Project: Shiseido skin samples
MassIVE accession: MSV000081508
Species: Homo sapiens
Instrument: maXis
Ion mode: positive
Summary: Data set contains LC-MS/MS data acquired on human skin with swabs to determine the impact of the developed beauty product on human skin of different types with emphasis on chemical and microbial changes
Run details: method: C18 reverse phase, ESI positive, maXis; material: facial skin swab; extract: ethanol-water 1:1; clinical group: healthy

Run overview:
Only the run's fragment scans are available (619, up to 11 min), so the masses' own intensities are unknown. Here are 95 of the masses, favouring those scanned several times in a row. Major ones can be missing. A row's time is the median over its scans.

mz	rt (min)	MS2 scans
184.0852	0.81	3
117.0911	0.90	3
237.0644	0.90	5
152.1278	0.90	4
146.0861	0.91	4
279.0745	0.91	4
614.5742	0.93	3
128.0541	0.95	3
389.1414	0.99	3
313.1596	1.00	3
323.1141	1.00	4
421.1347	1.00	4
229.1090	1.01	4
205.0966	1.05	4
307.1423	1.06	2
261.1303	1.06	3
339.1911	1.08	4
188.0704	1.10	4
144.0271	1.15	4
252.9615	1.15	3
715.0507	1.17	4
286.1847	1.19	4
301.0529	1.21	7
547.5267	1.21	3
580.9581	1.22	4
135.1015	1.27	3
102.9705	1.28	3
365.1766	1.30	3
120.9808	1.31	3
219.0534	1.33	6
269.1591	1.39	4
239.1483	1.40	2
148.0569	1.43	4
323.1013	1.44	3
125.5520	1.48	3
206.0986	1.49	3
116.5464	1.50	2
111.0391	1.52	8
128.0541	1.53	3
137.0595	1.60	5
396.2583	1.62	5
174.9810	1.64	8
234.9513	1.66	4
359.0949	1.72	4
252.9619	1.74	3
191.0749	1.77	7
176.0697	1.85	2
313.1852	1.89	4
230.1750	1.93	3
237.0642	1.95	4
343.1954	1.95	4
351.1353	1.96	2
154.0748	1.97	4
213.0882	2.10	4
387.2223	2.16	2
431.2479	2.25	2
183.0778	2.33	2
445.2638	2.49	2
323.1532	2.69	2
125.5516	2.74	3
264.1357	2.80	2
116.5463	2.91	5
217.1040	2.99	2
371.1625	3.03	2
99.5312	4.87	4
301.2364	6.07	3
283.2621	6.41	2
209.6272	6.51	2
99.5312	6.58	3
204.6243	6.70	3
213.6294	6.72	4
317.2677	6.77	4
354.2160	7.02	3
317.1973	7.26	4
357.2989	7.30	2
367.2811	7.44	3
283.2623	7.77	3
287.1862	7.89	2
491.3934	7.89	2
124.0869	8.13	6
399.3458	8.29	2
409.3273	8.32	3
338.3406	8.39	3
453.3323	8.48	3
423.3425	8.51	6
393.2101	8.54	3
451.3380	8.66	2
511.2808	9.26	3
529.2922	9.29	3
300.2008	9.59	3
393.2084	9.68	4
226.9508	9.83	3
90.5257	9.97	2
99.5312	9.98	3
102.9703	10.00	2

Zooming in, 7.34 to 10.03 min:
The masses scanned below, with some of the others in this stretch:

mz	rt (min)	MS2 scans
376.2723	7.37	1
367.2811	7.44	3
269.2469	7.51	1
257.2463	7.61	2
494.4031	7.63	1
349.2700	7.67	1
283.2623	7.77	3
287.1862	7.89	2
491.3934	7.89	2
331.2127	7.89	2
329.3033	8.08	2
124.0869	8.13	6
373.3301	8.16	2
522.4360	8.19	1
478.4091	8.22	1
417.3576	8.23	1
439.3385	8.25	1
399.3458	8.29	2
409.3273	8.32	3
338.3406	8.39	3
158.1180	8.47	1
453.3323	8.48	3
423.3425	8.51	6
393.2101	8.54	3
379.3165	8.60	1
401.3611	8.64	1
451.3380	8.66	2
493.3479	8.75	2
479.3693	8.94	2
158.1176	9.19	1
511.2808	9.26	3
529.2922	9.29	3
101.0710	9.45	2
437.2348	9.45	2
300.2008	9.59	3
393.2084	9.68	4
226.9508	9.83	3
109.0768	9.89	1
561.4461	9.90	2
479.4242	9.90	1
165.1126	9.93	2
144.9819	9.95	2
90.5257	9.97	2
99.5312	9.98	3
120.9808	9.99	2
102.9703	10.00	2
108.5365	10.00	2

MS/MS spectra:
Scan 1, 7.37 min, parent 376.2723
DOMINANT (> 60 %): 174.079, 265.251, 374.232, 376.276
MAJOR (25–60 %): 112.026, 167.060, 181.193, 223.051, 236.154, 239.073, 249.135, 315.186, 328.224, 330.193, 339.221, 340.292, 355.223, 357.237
Not annotated.

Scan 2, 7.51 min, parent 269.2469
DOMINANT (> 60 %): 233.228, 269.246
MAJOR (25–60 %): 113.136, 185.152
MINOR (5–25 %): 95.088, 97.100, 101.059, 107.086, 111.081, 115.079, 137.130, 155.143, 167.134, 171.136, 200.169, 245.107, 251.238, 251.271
C17H33O2+; most likely C17H32O2 as [M+H]+. No structure assigned. Estimated probability 0.73.
Peak assignments:
  m/z 97.100 C7H13+
  m/z 101.059 C5H9O2+
  m/z 107.086 C8H11+
  m/z 111.081 C7H11O+
  m/z 155.143 C10H19O+
  m/z 171.136 C10H19O2+ loss of C7H14
  m/z 185.152 C11H21O2+ loss of C6H12
  m/z 233.228 C17H29+ loss of 2 H2O
  m/z 251.238 C17H31O+ loss of H2O
  m/z 269.246 C17H33O2+ precursor
Chance of each structure for C17H32O2 [M+H]+:
  5-tridecyloxolan-2-one, CCCCCCCCCCCCCC1CCC(=O)O1, p=34%
  none of these, p=66%

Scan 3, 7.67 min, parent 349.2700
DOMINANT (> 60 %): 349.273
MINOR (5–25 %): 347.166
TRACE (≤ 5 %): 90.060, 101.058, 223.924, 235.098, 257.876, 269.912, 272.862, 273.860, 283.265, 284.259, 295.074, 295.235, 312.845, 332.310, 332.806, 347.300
Ion formula probably C20H38NaO3+. Another ion of the same compound would help confirm this.

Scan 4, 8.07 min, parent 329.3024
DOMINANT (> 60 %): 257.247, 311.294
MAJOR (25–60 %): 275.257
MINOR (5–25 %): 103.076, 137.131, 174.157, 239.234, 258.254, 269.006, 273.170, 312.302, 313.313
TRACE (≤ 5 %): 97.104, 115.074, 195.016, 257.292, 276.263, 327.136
Composition C20H41O3+; not identified further. Estimated probability 0.93. Class: Fatty Acyls. This scan alone may not settle the call.
Peak assignments:
  m/z 103.076 C5H11O2+
  m/z 115.074 C6H11O2+
  m/z 137.131 C10H17+
  m/z 239.234 C16H31O+ loss of C4H10O2
  m/z 257.247 C16H33O2+ loss of C4H8O
  m/z 275.257 C16H35O3+ loss of C4H6
  m/z 311.294 C20H39O2+ loss of H2O
Chance of each structure for C20H40O3 [M+H]+:
  Glycol stearate, CCCCCCCCCCCCCCCCCC(=O)OCCO, p=26%
  1-hydroxybutan-2-yl hexadecanoate, CCCCCCCCCCCCCCCC(=O)OC(CC)CO, p=7%
  2-hydroxybutyl hexadecanoate, CCCCCCCCCCCCCCCC(=O)OCC(O)CC, p=3%
  3-hydroxybutan-2-yl hexadecanoate, CCCCCCCCCCCCCCCC(=O)OC(C)C(C)O, p=3%
  none of these, p=61%

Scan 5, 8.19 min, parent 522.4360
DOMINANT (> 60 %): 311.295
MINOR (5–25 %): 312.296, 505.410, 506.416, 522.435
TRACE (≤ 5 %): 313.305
Composition C28H60NO7+; not identified further. Some main peaks are unassigned, so the spectrum may be mixed.

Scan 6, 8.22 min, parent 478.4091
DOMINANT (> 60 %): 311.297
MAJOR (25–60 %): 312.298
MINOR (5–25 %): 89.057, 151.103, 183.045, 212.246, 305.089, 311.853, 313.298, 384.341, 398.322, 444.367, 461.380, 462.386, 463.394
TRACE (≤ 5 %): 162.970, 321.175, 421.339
Composition C26H56NO6+; not identified further. Some main peaks are unassigned, so the spectrum may be mixed.

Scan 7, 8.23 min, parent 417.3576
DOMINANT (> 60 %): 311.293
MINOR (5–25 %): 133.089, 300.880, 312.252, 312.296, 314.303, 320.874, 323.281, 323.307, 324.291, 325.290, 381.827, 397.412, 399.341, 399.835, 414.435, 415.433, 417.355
Ion formula probably C24H49O5+. Estimated probability 0.51.
Peak assignments:
  m/z 311.293 C20H39O2+
  m/z 417.355 C24H49O5+ precursor

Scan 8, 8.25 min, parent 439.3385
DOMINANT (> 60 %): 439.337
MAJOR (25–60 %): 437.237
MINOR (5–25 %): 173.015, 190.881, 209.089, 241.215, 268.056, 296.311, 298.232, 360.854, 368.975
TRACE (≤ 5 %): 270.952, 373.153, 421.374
Ion formula probably C24H48NaO5+. Another ion of the same compound would help confirm this.

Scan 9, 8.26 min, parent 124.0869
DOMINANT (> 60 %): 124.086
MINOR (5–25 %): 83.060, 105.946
Composition C6H10N3+; not identified further. This scan alone may not settle the call. Estimated probability 0.98.
Peak assignments:
  m/z 83.060 C4H7N2+ loss of C2H3N
  m/z 124.086 C6H10N3+ precursor

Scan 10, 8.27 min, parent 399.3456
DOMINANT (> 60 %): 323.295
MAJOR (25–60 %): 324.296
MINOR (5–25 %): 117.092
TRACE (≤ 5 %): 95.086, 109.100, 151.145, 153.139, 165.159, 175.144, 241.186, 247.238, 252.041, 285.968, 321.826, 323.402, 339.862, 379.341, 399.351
C24H47O4+; most likely C24H46O4 as [M+H]+. No structure assigned. Estimated probability 0.72. Class: Fatty Acyls. This scan alone may not settle the call.
Peak assignments:
  m/z 117.092 C6H13O2+
  m/z 323.295 C21H39O2+ loss of C3H8O2
  m/z 399.351 C24H47O4+ precursor
Chance of each structure for C24H46O4 [M+H]+:
  Dilauroyl peroxide, CCCCCCCCCCCC(=O)OOC(=O)CCCCCCCCCCC, p=10%
  1-(2-hydroxypropoxy)propan-2-yl (Z)-octadec-9-enoate, CCCCCCCCC=CCCCCCCCC(=O)OC(C)COCC(C)O, p=5%
  2-(2-methoxyethoxy)ethyl 8-(2-octylcyclopropyl)octanoate, CCCCCCCCC1CC1CCCCCCCC(=O)OCCOCCOC, p=4%
  none of these, p=81%

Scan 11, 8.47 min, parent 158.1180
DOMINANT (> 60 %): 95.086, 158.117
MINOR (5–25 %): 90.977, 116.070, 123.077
Tentatively tranexamic acid, NCC1CCC(C(=O)O)CC1 or a related isomer (C8H15NO2, [M+H]+). Estimated probability 0.52.
Peak assignments:
  m/z 95.086 C7H11+ loss of CH5NO2
  m/z 116.070 C5H10NO2+ loss of C3H6
  m/z 158.117 C8H16NO2+ precursor
Chance of each structure for C8H15NO2 [M+H]+:
  tranexamic acid, NCC1CCC(C(=O)O)CC1, p=48%
  none of these, p=52%

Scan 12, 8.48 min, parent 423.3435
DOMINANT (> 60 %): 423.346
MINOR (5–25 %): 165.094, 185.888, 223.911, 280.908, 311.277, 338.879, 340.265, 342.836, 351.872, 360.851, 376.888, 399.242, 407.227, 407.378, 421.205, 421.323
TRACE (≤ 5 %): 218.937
Ion formula probably C24H48NaO4+. Another ion of the same compound would help confirm this.

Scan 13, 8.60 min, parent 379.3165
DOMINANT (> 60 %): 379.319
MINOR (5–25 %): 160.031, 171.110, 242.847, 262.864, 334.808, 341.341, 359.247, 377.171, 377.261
Ion formula probably C22H44NaO3+. Another ion of the same compound would help confirm this.

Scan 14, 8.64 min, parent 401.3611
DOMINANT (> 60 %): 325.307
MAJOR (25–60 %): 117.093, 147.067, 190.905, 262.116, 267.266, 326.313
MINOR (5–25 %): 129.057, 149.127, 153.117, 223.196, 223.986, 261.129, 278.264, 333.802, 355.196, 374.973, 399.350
Ion formula probably C24H49O4+. This scan alone may not settle the call. Some main peaks are unassigned, so the spectrum may be mixed.

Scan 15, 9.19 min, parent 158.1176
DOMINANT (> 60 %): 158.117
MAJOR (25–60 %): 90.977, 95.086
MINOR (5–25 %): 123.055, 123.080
Composition C8H16NO2+; not identified further. Estimated probability 0.98.
Peak assignments:
  m/z 95.086 C7H11+ loss of CH5NO2
  m/z 123.080 C8H11O+ loss of H2O + NH3
  m/z 158.117 C8H16NO2+ precursor

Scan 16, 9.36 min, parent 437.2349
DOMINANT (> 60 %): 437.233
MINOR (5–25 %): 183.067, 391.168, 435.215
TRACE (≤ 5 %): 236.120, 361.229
Formula candidates: C28H29N4O+ 0.20.

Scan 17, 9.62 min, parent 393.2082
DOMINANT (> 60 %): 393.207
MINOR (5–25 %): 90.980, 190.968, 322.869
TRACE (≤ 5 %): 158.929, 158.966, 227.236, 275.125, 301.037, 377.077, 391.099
Ion formula probably C16H34NaO9+. Another ion of the same compound would help confirm this.

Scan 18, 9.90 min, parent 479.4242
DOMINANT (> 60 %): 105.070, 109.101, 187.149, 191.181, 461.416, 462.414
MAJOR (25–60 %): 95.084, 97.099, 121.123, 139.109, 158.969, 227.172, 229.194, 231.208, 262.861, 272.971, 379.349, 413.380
Losses from the precursor: H2O to 461.416. Formula candidates: C29H55N2O3+ 0.71. The first would be C29H54N2O3 as [M+H]+. Under C29H55N2O3+: fragment formulas: 461.416 C29H53N2O2+, 231.208 C12H27N2O2+, 191.181 C14H23+, 187.149 C14H19+, 109.101 C8H13+, 105.070 C8H9+, 95.084 C7H11+.

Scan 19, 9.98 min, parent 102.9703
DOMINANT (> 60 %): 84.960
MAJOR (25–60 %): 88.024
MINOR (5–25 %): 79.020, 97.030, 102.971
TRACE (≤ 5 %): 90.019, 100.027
Losses from the precursor: H2O to 84.960.

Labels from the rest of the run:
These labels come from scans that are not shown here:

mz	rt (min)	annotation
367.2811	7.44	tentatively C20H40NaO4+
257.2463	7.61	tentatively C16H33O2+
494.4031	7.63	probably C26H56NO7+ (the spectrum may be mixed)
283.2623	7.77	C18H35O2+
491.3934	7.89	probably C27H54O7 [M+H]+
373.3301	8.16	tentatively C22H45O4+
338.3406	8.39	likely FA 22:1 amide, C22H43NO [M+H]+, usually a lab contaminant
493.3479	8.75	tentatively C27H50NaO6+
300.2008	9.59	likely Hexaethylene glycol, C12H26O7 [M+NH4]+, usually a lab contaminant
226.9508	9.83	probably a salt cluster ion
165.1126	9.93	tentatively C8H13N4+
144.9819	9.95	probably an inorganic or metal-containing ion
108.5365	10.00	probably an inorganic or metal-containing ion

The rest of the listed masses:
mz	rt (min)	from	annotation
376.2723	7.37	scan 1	unassigned
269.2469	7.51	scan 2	probably C17H32O2 [M+H]+
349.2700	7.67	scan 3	tentatively C20H38NaO3+
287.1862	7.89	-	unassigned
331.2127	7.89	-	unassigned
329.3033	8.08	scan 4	probably C20H41O3+
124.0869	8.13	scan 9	probably C6H10N3+
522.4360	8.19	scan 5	probably C28H60NO7+ (the spectrum may be mixed)
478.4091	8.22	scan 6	probably C26H56NO6+ (the spectrum may be mixed)
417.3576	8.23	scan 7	tentatively C24H49O5+
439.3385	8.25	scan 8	tentatively C24H48NaO5+
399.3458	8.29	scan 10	probably C24H46O4 [M+H]+
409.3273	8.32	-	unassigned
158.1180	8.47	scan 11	tentatively tranexamic acid or an isomer, C8H15NO2 [M+H]+
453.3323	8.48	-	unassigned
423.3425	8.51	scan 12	tentatively C24H48NaO4+
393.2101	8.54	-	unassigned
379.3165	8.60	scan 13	tentatively C22H44NaO3+
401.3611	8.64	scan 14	tentatively C24H49O4+ (the spectrum may be mixed)
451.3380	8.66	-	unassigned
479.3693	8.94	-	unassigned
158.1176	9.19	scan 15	C8H16NO2+
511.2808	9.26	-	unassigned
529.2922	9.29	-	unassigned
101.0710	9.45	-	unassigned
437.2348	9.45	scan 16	unassigned
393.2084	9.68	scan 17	tentatively C16H34NaO9+
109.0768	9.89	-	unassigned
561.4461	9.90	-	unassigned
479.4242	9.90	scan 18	unassigned
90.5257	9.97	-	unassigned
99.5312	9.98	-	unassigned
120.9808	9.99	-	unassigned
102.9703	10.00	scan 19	unassigned